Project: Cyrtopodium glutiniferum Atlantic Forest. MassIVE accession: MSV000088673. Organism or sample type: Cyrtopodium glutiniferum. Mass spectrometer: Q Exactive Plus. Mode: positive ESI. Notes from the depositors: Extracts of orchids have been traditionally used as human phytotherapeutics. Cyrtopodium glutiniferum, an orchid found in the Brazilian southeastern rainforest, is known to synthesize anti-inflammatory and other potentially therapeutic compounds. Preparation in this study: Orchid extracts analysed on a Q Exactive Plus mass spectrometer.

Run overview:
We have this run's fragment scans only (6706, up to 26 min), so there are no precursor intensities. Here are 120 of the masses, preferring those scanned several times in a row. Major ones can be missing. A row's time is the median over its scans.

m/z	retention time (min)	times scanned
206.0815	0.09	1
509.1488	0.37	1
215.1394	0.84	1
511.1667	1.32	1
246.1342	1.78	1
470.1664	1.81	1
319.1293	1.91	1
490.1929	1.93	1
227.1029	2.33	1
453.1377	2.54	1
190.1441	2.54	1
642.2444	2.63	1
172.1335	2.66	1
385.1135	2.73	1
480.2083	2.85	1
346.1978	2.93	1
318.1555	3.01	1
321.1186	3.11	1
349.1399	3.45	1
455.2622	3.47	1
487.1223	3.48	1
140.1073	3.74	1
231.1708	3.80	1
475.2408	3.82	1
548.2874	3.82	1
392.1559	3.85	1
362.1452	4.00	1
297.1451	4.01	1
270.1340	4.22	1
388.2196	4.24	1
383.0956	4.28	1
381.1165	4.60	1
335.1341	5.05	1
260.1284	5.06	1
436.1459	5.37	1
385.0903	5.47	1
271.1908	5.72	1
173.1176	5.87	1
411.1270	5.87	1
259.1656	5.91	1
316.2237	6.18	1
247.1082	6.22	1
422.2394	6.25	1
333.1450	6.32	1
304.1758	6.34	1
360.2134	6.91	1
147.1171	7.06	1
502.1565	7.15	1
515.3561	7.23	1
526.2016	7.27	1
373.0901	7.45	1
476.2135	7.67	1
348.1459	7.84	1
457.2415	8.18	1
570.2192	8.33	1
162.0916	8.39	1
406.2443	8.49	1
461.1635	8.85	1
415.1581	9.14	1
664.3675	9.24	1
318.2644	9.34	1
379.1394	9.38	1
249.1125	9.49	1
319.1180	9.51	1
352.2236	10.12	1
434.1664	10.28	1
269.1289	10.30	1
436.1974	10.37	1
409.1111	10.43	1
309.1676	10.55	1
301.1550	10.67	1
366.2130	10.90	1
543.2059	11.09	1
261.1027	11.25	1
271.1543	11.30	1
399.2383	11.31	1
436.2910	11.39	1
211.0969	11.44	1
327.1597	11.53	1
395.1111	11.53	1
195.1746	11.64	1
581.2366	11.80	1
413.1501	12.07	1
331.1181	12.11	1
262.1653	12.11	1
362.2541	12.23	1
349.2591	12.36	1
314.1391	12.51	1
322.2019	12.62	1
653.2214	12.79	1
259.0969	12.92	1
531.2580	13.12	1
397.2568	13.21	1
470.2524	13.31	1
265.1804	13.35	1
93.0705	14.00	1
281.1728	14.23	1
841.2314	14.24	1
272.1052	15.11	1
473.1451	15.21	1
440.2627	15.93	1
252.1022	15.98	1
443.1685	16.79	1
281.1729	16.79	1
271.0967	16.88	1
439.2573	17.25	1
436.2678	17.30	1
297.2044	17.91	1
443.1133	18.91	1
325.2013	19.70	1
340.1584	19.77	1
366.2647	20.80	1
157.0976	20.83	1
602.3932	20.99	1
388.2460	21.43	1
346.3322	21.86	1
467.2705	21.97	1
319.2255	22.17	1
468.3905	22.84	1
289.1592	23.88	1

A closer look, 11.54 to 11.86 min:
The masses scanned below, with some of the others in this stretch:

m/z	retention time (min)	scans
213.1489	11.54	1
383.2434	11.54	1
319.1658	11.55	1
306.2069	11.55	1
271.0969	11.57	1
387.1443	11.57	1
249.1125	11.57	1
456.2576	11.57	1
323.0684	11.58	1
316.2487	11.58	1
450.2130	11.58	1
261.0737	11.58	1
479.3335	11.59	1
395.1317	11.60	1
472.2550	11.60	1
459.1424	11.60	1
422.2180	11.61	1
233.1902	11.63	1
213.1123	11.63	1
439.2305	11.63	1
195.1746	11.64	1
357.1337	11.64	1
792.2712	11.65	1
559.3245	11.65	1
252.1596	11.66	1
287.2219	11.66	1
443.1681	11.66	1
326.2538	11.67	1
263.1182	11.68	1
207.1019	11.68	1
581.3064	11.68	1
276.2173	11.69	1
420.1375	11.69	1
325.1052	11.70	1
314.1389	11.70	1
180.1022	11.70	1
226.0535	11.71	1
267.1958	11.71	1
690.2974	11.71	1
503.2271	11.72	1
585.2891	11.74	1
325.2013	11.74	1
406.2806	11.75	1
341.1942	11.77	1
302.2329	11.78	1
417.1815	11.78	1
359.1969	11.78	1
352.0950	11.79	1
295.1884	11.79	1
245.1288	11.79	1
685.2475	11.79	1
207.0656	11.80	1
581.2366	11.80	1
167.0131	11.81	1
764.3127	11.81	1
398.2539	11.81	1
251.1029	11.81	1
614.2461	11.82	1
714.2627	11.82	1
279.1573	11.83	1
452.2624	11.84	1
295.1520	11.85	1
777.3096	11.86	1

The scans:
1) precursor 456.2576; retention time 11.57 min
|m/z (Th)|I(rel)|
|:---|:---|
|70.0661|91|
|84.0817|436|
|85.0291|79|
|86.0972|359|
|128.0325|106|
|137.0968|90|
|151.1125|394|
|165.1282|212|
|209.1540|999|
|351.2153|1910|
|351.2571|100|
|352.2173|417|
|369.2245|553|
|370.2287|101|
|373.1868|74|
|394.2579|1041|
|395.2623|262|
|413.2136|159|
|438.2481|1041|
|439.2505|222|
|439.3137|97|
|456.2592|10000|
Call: Ion C21H39NNaO8+, likely [M+Na]+ of C21H39NO8; structure open. Confidence 0.95.
Peak formulas, by exact mass: m/z 70.0661 C4H8N+ | m/z 84.0817 C5H10N+ | m/z 85.0291 C4H5O2+ | m/z 86.0972 C5H12N+ | m/z 128.0325 C3H7NNaO3+ | m/z 137.0968 C9H13O+ | m/z 151.1125 C10H15O+ | m/z 165.1282 C11H17O+ | m/z 209.1540 C13H21O2+ | m/z 351.2153 C18H32NaO5+ | m/z 394.2579 C20H37NNaO5+ loss of CH2O3 | m/z 438.2481 C21H37NNaO7+ loss of H2O | m/z 456.2592 C21H39NNaO8+ precursor

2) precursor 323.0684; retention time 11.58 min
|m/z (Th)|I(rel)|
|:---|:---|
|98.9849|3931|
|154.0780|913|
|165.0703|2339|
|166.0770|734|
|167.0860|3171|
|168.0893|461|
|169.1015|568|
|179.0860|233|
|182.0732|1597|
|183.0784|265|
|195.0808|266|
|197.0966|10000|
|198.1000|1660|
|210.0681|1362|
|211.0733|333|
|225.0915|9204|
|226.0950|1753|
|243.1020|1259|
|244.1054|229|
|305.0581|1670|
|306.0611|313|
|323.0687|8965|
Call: Best ion formula, uncertain: C15H16O6P+. Confidence 0.79.
Peak formulas, by exact mass: m/z 98.9849 H4O4P+ | m/z 165.0703 C13H9+ | m/z 167.0860 C13H11+ | m/z 169.1015 C13H13+ | m/z 182.0732 C13H10O+• | m/z 197.0966 C14H13O+ | m/z 210.0681 C14H10O2+• | m/z 225.0915 C15H13O2+ loss of H3PO4 | m/z 243.1020 C15H15O3+ loss of HPO3 | m/z 305.0581 C15H14O5P+ loss of H2O | m/z 323.0687 C15H16O6P+ precursor

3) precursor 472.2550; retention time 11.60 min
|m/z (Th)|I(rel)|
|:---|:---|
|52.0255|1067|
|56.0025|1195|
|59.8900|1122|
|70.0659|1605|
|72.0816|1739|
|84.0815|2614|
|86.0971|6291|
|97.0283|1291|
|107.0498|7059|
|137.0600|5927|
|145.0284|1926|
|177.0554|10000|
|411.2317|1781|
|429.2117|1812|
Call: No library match. Candidate ion formulas, none certain: C23H38NO9+, score 0.73. If C23H38NO9+: fragment formulas: 177.0554 C10H9O3+, 145.0284 C9H5O2+, 137.0600 C8H9O2+, 107.0498 C7H7O+, 97.0283 C5H5O2+.

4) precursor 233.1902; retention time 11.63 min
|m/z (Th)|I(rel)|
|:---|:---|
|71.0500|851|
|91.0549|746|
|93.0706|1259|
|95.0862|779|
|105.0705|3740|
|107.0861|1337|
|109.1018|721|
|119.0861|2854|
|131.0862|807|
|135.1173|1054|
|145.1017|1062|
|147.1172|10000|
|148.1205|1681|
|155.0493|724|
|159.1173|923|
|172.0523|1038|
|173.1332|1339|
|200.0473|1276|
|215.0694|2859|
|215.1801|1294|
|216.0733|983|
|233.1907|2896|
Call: Composition C16H25O+; not identified further. Confidence 1.00.
Peak formulas, by exact mass: m/z 71.0500 C4H7O+ | m/z 91.0549 C7H7+ | m/z 93.0706 C7H9+ | m/z 95.0862 C7H11+ | m/z 105.0705 C8H9+ | m/z 107.0861 C8H11+ | m/z 109.1018 C8H13+ | m/z 119.0861 C9H11+ | m/z 131.0862 C10H11+ | m/z 135.1173 C10H15+ loss of C6H10O | m/z 145.1017 C11H13+ loss of C5H12O | m/z 147.1172 C11H15+ loss of C5H10O | m/z 159.1173 C12H15+ loss of C4H10O | m/z 173.1332 C13H17+ loss of C3H8O | m/z 215.1801 C16H23+ loss of H2O | m/z 233.1907 C16H25O+ precursor

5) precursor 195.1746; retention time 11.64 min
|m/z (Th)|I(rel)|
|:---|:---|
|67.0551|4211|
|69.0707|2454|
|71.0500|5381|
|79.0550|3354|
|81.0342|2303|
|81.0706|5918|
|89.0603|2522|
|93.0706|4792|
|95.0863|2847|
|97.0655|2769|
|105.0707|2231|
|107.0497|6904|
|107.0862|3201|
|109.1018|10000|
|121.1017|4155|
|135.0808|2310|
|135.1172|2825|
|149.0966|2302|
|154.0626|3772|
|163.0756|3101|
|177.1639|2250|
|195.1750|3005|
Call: Composition C13H23O+; not identified further. Confidence 1.00.
Peak formulas, by exact mass: m/z 67.0551 C5H7+ | m/z 69.0707 C5H9+ | m/z 71.0500 C4H7O+ | m/z 79.0550 C6H7+ | m/z 81.0342 C5H5O+ | m/z 81.0706 C6H9+ | m/z 93.0706 C7H9+ | m/z 95.0863 C7H11+ | m/z 97.0655 C6H9O+ loss of C7H14 | m/z 105.0707 C8H9+ | m/z 107.0862 C8H11+ loss of C5H12O | m/z 109.1018 C8H13+ loss of C5H10O | m/z 121.1017 C9H13+ loss of C4H10O | m/z 135.1172 C10H15+ loss of C3H8O | m/z 177.1639 C13H21+ loss of H2O | m/z 195.1750 C13H23O+ precursor

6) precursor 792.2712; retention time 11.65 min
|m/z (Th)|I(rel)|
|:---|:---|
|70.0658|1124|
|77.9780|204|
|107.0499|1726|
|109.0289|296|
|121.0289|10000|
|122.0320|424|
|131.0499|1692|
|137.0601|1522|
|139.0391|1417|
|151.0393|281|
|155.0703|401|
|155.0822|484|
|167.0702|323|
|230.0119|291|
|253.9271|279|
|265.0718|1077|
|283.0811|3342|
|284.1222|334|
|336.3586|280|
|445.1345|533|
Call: Ion C37H46NO18+, likely [M+NH4]+ of C37H42O18; structure open. Confidence 0.96.
Peak formulas, by exact mass: m/z 107.0499 C7H7O+ | m/z 121.0289 C7H5O2+ | m/z 131.0499 C9H7O+ | m/z 137.0601 C8H9O2+ | m/z 139.0391 C7H7O3+ | m/z 155.0703 C8H11O3+ | m/z 265.0718 C13H13O6+

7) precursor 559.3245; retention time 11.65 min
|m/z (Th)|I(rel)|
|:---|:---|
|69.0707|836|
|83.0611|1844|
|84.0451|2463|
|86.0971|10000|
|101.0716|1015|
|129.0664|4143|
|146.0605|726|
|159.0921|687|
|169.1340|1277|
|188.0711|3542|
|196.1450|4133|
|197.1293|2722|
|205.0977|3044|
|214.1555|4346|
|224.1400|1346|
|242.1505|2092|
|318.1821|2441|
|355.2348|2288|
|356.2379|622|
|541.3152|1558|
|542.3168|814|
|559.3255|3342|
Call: Ion C28H43N6O6+, likely [M+H]+ of C28H42N6O6; structure open. Confidence 0.99.
Peak formulas, by exact mass: m/z 69.0707 C5H9+ | m/z 83.0611 C4H7N2+ | m/z 84.0451 C4H6NO+ | m/z 86.0971 C5H12N+ | m/z 101.0716 C4H9N2O+ | m/z 129.0664 C5H9N2O2+ | m/z 146.0605 C9H8NO+ | m/z 159.0921 C10H11N2+ | m/z 169.1340 C9H17N2O+ | m/z 188.0711 C11H10NO2+ | m/z 196.1450 C10H18N3O+ | m/z 197.1293 C10H17N2O2+ | m/z 205.0977 C11H13N2O2+ | m/z 214.1555 C10H20N3O2+ | m/z 224.1400 C11H18N3O2+ | m/z 242.1505 C11H20N3O3+ | m/z 318.1821 C17H24N3O3+ | m/z 355.2348 C17H31N4O4+ | m/z 541.3152 C28H41N6O5+ loss of H2O | m/z 559.3255 C28H43N6O6+ precursor

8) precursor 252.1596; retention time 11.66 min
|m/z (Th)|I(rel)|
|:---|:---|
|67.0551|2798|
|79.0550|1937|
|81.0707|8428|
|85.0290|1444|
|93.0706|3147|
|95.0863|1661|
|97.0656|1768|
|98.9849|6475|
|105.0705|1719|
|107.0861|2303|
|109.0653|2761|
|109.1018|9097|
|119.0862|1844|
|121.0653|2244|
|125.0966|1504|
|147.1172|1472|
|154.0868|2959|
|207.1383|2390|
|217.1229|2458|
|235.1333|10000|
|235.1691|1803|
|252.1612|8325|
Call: Composition C14H22NO3+; not identified further. Confidence 0.99.
Peak formulas, by exact mass: m/z 67.0551 C5H7+ | m/z 79.0550 C6H7+ | m/z 81.0707 C6H9+ | m/z 85.0290 C4H5O2+ | m/z 93.0706 C7H9+ | m/z 95.0863 C7H11+ | m/z 97.0656 C6H9O+ | m/z 105.0705 C8H9+ | m/z 107.0861 C8H11+ | m/z 109.0653 C7H9O+ | m/z 109.1018 C8H13+ | m/z 119.0862 C9H11+ | m/z 121.0653 C8H9O+ | m/z 125.0966 C8H13O+ | m/z 147.1172 C11H15+ | m/z 154.0868 C8H12NO2+ loss of C6H10O | m/z 207.1383 C13H19O2+ loss of CH3NO | m/z 217.1229 C14H17O2+ loss of H2O + NH3 | m/z 235.1333 C14H19O3+ loss of NH3 | m/z 252.1612 C14H22NO3+ precursor

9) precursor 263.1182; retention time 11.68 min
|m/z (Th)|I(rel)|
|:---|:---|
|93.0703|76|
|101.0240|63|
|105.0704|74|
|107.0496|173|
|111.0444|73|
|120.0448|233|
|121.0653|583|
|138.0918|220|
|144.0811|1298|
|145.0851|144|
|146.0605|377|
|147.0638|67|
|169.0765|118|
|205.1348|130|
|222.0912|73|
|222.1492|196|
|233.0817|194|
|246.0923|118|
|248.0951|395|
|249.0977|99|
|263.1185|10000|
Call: Ion C17H15N2O+, likely [M+H]+ of C17H14N2O; structure open. Confidence 0.94.
Ranked candidates for C17H14N2O [M+H]+: 2-(4,9-dihydro-3H-pyrido[3,4-b]indol-1-yl)phenol, Oc1ccccc1C1=NCCc2c1[nH]c1ccccc21 18% | Oc1ccc(C2=NCCc3c2[nH]c2ccccc32)cc1 (in silico) 9% | something else 73%
Peak formulas, by exact mass: m/z 93.0703 C7H9+ | m/z 105.0704 C8H9+ | m/z 107.0496 C7H7O+ | m/z 120.0448 C7H6NO+ | m/z 121.0653 C8H9O+ | m/z 144.0811 C10H10N+ | m/z 146.0605 C9H8NO+ | m/z 169.0765 C11H9N2+ loss of C6H6O | m/z 246.0923 C17H12NO+ loss of NH3 | m/z 248.0951 C16H12N2O+• | m/z 263.1185 C17H15N2O+ precursor

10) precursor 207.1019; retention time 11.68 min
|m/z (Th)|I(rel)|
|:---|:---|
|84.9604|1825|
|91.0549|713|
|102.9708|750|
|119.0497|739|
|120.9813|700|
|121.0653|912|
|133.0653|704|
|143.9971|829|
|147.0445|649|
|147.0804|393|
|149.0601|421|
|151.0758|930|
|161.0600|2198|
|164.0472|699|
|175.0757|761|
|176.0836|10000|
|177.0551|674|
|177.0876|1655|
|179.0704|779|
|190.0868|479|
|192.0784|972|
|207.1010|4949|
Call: Composition C12H15O3+; not identified further. Confidence 1.00.
Peak formulas, by exact mass: m/z 91.0549 C7H7+ | m/z 119.0497 C8H7O+ loss of C4H8O2 | m/z 121.0653 C8H9O+ loss of C4H6O2 | m/z 133.0653 C9H9O+ loss of C3H6O2 | m/z 147.0445 C9H7O2+ loss of C3H8O | m/z 149.0601 C9H9O2+ loss of C3H6O | m/z 151.0758 C9H11O2+ loss of C3H4O | m/z 161.0600 C10H9O2+ loss of C2H6O | m/z 175.0757 C11H11O2+ loss of CH4O | m/z 176.0836 C11H12O2+• | m/z 177.0551 C10H9O3+ loss of C2H6 | m/z 179.0704 C10H11O3+ loss of C2H4 | m/z 207.1010 C12H15O3+ precursor

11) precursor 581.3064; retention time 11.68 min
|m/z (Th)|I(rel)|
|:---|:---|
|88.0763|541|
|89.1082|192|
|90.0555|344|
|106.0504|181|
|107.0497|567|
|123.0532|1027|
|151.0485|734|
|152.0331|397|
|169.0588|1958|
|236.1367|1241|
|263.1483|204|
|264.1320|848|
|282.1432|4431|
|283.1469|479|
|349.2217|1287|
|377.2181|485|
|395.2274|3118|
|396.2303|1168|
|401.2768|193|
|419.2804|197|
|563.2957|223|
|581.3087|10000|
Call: Elutes with scan 7, and the two masses fit one molecule, C28H42N6O6, as [M+H]+ there and [M+Na]+ here. The ion is then C28H42N6NaO6+.
Peak formulas, by exact mass: m/z 88.0763 C4H10NO+ | m/z 89.1082 C4H13N2+ | m/z 90.0555 C3H8NO2+ | m/z 106.0504 C3H8NO3+ | m/z 107.0497 C7H7O+ | m/z 123.0532 C4H8N2NaO+ | m/z 151.0485 C5H8N2NaO2+ | m/z 152.0331 C5H7NNaO3+ | m/z 169.0588 C5H10N2NaO3+ | m/z 236.1367 C7H18N5O4+ | m/z 264.1320 C8H18N5O5+ | m/z 349.2217 C13H29N6O5+ | m/z 377.2181 C17H30N4NaO4+ | m/z 395.2274 C17H32N4NaO5+ | m/z 581.3087 C28H42N6NaO6+ precursor

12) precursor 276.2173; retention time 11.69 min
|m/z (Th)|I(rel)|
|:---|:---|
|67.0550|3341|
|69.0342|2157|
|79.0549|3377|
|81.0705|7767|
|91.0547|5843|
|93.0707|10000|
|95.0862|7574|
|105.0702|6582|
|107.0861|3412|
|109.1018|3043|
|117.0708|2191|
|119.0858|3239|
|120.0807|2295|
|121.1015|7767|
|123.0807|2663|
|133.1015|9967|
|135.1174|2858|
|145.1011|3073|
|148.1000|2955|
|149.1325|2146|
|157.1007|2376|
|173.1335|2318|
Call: Composition C14H30NO4+; not identified further. Confidence 0.94.
Peak formulas, by exact mass: m/z 67.0550 C5H7+ | m/z 69.0342 C4H5O+ | m/z 79.0549 C6H7+ | m/z 81.0705 C6H9+ | m/z 91.0547 C7H7+ | m/z 93.0707 C7H9+ | m/z 95.0862 C7H11+ | m/z 105.0702 C8H9+ | m/z 107.0861 C8H11+ | m/z 109.1018 C8H13+ | m/z 117.0708 C9H9+ | m/z 119.0858 C9H11+ | m/z 121.1015 C9H13+ | m/z 123.0807 C8H11O+ | m/z 133.1015 C10H13+ | m/z 135.1174 C10H15+ | m/z 145.1011 C11H13+ | m/z 149.1325 C11H17+ | m/z 173.1335 C13H17+

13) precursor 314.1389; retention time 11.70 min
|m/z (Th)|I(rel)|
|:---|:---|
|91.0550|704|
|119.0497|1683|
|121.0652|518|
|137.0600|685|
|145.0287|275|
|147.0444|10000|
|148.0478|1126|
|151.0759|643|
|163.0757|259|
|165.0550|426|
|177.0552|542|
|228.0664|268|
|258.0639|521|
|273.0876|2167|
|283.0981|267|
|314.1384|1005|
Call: Composition C18H20NO4+; not identified further. Confidence 0.99.
Peak formulas, by exact mass: m/z 91.0550 C7H7+ | m/z 119.0497 C8H7O+ | m/z 121.0652 C8H9O+ | m/z 137.0600 C8H9O2+ | m/z 147.0444 C9H7O2+ | m/z 151.0759 C9H11O2+ | m/z 165.0550 C9H9O3+ | m/z 177.0552 C10H9O3+ | m/z 314.1384 C18H20NO4+ precursor

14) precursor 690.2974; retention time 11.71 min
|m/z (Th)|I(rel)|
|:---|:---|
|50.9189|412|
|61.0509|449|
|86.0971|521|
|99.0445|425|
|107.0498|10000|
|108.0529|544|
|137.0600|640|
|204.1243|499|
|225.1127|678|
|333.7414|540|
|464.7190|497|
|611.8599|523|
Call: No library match. Candidate ion formulas, none certain: C31H48NO16+, score 0.48. By mass alone: 107.0498 C7H7O+, 86.0971 C5H12N+.

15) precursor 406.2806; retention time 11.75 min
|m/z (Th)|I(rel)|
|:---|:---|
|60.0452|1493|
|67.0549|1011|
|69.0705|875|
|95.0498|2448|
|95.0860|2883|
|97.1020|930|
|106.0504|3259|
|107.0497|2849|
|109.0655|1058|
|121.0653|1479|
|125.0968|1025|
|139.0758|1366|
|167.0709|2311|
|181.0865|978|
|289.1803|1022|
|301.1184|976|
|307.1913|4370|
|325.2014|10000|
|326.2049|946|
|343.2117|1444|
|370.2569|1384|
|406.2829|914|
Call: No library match. No confident formula. By mass alone: 125.0968 C8H13O+, 121.0653 C8H9O+, 109.0655 C7H9O+, 107.0497 C7H7O+, 106.0504 C3H8NO3+, 97.1020 C7H13+, 95.0860 C7H11+, 95.0498 C6H7O+, 69.0705 C5H9+, 67.0549 C5H7+, 60.0452 C2H6NO+.

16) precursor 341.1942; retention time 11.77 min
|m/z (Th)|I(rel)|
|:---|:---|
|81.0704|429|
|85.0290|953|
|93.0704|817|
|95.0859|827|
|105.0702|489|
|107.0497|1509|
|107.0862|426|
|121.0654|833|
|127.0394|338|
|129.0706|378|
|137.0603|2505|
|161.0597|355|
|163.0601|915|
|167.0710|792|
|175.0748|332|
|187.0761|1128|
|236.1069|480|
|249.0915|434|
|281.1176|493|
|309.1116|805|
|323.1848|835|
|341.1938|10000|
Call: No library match. No confident formula. Losses from the precursor: H2O to 323.1848. By mass alone: 129.0706 C10H9+, 127.0394 C6H7O3+, 121.0654 C8H9O+, 107.0862 C8H11+, 107.0497 C7H7O+, 105.0702 C8H9+, 95.0859 C7H11+, 93.0704 C7H9+, 85.0290 C4H5O2+, 81.0704 C6H9+.

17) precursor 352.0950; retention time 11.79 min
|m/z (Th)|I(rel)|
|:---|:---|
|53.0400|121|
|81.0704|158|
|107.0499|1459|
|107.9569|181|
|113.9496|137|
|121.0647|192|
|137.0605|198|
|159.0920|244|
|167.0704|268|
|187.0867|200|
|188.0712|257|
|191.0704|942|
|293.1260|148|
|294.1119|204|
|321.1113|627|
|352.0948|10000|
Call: Best ion formula, uncertain: C18H19KNO4+. Another ion of the same compound would help confirm this. Confidence 0.68.
Peak formulas, by exact mass: m/z 81.0704 C6H9+ | m/z 107.0499 C7H7O+ | m/z 121.0647 C8H9O+ | m/z 137.0605 C8H9O2+ | m/z 167.0704 C9H11O3+ | m/z 188.0712 C11H10NO2+ | m/z 191.0704 C11H11O3+ | m/z 352.0948 C18H19KNO4+ precursor

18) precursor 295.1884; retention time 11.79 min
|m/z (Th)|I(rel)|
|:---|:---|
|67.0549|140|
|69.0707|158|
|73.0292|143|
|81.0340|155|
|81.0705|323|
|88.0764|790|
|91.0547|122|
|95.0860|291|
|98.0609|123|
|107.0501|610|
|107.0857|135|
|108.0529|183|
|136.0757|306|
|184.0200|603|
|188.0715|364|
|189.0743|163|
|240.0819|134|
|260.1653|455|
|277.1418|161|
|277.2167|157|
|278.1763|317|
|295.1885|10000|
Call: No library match. No confident formula. By mass alone: 95.0860 C7H11+, 91.0547 C7H7+, 88.0764 C4H10NO+, 81.0705 C6H9+, 81.0340 C5H5O+, 73.0292 C3H5O2+, 69.0707 C5H9+, 67.0549 C5H7+. Commonly read as 91.0547 (benzyl or tropylium), though other structures fit.

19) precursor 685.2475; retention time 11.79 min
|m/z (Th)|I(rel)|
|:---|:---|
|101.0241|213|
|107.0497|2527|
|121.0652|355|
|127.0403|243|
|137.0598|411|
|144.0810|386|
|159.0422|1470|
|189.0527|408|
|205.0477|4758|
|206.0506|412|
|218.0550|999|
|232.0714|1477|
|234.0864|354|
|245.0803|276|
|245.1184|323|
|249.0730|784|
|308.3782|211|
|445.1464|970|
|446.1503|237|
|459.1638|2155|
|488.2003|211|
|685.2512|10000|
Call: Ion C33H42NaO14+, likely [M+Na]+ of C33H42O14; structure open. Confidence 0.98.
Peak formulas, by exact mass: m/z 101.0241 C4H5O3+ | m/z 107.0497 C7H7O+ | m/z 121.0652 C8H9O+ | m/z 127.0403 C6H7O3+ | m/z 137.0598 C8H9O2+ | m/z 159.0422 C8H8NaO2+ | m/z 189.0527 C9H10NaO3+ | m/z 205.0477 C9H10NaO4+ | m/z 232.0714 C11H13NaO4+• | m/z 245.0803 C12H14NaO4+ | m/z 245.1184 C15H17O3+ | m/z 459.1638 C22H28NaO9+ | m/z 685.2512 C33H42NaO14+ precursor

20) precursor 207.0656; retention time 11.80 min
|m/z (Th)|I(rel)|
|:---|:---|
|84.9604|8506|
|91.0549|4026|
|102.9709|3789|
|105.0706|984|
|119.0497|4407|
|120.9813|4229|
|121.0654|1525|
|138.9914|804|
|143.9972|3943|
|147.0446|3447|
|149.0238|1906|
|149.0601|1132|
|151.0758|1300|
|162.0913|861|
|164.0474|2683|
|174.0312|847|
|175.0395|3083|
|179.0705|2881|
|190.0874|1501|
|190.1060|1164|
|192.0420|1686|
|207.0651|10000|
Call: Composition C11H11O4+; not identified further. Confidence 0.99.
Peak formulas, by exact mass: m/z 91.0549 C7H7+ | m/z 105.0706 C8H9+ | m/z 119.0497 C8H7O+ loss of C3H4O3 | m/z 121.0654 C8H9O+ loss of C3H2O3 | m/z 147.0446 C9H7O2+ loss of C2H4O2 | m/z 149.0238 C8H5O3+ loss of C3H6O | m/z 149.0601 C9H9O2+ loss of C2H2O2 | m/z 151.0758 C9H11O2+ loss of C2O2 | m/z 164.0474 C9H8O3+• | m/z 175.0395 C10H7O3+ loss of CH4O | m/z 179.0705 C10H11O3+ loss of CO | m/z 192.0420 C10H8O4+• | m/z 207.0651 C11H11O4+ precursor

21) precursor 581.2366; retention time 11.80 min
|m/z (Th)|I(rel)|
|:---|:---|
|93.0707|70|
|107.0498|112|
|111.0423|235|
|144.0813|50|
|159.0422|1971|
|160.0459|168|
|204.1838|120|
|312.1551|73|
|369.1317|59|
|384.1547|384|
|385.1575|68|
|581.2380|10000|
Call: Tentatively COc1cc(CC(CO)C(CO)Cc2ccc(OC(CO)C(O)c3ccc(O)c(OC)c3)c(OC)c2)ccc1O (C30H38O10, [M+Na]+). Confidence 0.52.
Ranked candidates for C30H38O10 [M+Na]+: COc1cc(CC(CO)C(CO)Cc2ccc(OC(CO)C(O)c3ccc(O)c(OC)c3)c(OC)c2)ccc1O 52% | something else 48%
Peak formulas, by exact mass: m/z 107.0498 C7H7O+ | m/z 111.0423 C4H8NaO2+ | m/z 159.0422 C8H8NaO2+ | m/z 581.2380 C30H38NaO10+ precursor

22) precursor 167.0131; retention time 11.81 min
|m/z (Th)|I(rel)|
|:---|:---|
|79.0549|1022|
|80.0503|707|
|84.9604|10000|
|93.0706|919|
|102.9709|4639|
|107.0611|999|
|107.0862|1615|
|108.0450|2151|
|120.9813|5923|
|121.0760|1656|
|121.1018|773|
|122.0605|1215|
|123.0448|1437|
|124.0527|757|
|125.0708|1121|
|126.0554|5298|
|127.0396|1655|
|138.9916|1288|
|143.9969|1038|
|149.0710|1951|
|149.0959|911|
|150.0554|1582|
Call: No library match. No confident formula.

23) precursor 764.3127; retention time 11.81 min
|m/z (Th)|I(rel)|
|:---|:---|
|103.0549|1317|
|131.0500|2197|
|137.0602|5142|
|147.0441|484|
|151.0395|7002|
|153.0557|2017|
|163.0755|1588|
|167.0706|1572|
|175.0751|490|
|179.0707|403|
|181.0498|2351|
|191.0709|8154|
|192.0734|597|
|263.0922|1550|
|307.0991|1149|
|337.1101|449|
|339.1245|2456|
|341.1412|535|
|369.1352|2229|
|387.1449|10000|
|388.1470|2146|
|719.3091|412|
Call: [M+NH4]+ of C37H46O16; a weak lead is COc1cc(C2OC(c3cc(OC)c(OC(CO)C(O)c4ccc(OC5OC(CO)C(O)C(O)C5O)c(OC)c4)c(OC)c3)C3COCC23)ccc1O or something close to it. Confidence 0.51. Class: Lignan glycosides.
Peak formulas, by exact mass: m/z 103.0549 C8H7+ | m/z 131.0500 C9H7O+ | m/z 137.0602 C8H9O2+ | m/z 147.0441 C9H7O2+ | m/z 151.0395 C8H7O3+ | m/z 153.0557 C8H9O3+ | m/z 163.0755 C10H11O2+ | m/z 167.0706 C9H11O3+ | m/z 179.0707 C10H11O3+ | m/z 181.0498 C9H9O4+ | m/z 191.0709 C11H11O3+ | m/z 263.0922 C14H15O5+ | m/z 339.1245 C20H19O5+ | m/z 341.1412 C20H21O5+ | m/z 369.1352 C21H21O6+ | m/z 387.1449 C21H23O7+

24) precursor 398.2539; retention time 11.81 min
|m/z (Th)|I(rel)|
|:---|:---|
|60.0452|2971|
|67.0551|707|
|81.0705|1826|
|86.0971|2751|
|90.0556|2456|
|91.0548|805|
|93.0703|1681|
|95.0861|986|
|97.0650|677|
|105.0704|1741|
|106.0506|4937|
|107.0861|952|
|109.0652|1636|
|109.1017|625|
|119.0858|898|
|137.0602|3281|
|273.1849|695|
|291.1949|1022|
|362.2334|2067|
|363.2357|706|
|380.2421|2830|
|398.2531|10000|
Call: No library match. No confident formula. Losses from the precursor: 2 H2O to 362.2334. By mass alone: 119.0858 C9H11+, 109.1017 C8H13+, 109.0652 C7H9O+, 107.0861 C8H11+, 106.0506 C3H8NO3+, 105.0704 C8H9+, 97.0650 C6H9O+, 95.0861 C7H11+, 93.0703 C7H9+, 91.0548 C7H7+, 90.0556 C3H8NO2+, 86.0971 C5H12N+, 81.0705 C6H9+. Commonly read as 91.0548 (benzyl or tropylium), 86.0971 (leucine or isoleucine immonium), though other structures fit.

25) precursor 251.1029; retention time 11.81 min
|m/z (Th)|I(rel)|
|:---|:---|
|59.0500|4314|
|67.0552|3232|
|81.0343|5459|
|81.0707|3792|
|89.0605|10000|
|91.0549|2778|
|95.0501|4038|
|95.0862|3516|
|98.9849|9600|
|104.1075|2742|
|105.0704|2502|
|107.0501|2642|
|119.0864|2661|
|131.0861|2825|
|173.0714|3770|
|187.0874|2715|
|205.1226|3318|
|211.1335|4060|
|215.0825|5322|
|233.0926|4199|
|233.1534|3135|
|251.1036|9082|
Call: Best ion formula, uncertain: C12H15N2O4+. Confidence 0.87.
Peak formulas, by exact mass: m/z 59.0500 C3H7O+ | m/z 67.0552 C5H7+ | m/z 81.0343 C5H5O+ | m/z 81.0707 C6H9+ | m/z 89.0605 C4H9O2+ | m/z 91.0549 C7H7+ | m/z 95.0501 C6H7O+ | m/z 95.0862 C7H11+ | m/z 105.0704 C8H9+ | m/z 107.0501 C7H7O+ | m/z 119.0864 C9H11+ | m/z 131.0861 C10H11+ | m/z 173.0714 C10H9N2O+ loss of C2H6O3 | m/z 187.0874 C11H11N2O+ loss of CH2O2 + H2O | m/z 215.0825 C12H11N2O2+ loss of 2 H2O | m/z 233.0926 C12H13N2O3+ loss of H2O | m/z 251.1036 C12H15N2O4+ precursor

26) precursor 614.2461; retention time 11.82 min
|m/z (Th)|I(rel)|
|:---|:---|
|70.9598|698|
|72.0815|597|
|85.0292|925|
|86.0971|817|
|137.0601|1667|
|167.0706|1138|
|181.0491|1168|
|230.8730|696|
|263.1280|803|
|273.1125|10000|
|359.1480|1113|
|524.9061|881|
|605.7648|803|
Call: Ion C28H40NO14+, likely [M+NH4]+ of C28H36O14; structure open.

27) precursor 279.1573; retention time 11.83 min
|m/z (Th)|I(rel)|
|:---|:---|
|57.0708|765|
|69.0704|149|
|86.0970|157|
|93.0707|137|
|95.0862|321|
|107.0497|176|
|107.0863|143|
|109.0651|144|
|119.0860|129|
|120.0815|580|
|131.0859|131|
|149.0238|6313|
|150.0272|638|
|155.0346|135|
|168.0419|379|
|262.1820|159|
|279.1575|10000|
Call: Ion C14H24NaO4+, likely [M+Na]+ of C14H24O4; structure open.

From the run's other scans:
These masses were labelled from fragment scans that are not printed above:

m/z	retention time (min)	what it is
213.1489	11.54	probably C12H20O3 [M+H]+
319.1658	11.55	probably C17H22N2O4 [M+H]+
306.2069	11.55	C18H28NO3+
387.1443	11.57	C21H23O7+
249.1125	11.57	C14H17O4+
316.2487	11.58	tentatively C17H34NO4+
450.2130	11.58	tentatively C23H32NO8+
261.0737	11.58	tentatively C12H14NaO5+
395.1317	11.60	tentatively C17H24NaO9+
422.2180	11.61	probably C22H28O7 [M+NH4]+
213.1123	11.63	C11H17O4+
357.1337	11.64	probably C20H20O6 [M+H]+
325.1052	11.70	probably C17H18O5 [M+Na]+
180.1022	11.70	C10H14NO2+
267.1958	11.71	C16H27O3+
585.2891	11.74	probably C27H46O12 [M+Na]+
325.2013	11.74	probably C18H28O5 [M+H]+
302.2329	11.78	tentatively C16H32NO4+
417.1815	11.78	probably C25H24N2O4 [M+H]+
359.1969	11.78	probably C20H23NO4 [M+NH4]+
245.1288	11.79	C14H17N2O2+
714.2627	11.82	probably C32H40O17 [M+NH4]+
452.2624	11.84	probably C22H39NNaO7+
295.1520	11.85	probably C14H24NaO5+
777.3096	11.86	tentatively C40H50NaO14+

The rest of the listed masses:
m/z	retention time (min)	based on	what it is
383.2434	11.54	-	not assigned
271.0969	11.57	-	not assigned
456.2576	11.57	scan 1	probably C21H39NO8 [M+Na]+
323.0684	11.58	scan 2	tentatively C15H16O6P+
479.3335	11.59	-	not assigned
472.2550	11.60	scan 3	not assigned
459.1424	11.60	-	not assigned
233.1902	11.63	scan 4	C16H25O+
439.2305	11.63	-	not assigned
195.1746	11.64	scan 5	C13H23O+
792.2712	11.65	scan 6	probably C37H42O18 [M+NH4]+
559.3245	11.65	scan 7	probably C28H42N6O6 [M+H]+
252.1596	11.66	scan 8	C14H22NO3+
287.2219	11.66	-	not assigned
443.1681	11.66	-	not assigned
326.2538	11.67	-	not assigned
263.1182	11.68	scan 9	probably C17H14N2O [M+H]+
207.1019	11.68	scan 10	C12H15O3+
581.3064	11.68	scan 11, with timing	probably [M+Na]+ of the molecule that gives 559.3245 (C28H42N6O6)
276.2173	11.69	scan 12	C14H30NO4+
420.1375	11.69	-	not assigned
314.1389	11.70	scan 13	C18H20NO4+
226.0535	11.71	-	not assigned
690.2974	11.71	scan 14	not assigned
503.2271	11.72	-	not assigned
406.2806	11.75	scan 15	not assigned
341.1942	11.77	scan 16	not assigned
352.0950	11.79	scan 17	tentatively C18H19KNO4+
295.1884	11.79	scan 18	not assigned
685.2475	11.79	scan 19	probably C33H42O14 [M+Na]+
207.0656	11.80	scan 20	C11H11O4+
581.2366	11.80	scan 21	tentatively COc1cc(CC(CO)C(CO)Cc2ccc(OC(CO)C(O)c3ccc(O)c(OC)c3)c(OC)c2)ccc1O, C30H38O10 [M+Na]+
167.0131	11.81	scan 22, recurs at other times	not assigned (perhaps background, or a peak's tail)
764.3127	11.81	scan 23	tentatively COc1cc(C2OC(c3cc(OC)c(OC(CO)C(O)c4ccc(OC5OC(CO)C(O)C(O)C5O)c(OC)c4)c(OC)c3)C3COCC23)ccc1O or an isomer, C37H46O16 [M+NH4]+
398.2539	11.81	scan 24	not assigned
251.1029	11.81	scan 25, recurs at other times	tentatively C12H15N2O4+ (perhaps background, or a peak's tail)
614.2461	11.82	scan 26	probably C28H36O14 [M+NH4]+
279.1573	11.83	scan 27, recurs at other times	probably C14H24O4 [M+Na]+ (perhaps background, or a peak's tail)

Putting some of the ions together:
- At 11.65 min, 2 masses probably come from one molecule, C28H42N6O6: 559.3245 [M+H]+ and 581.3064 [M+Na]+.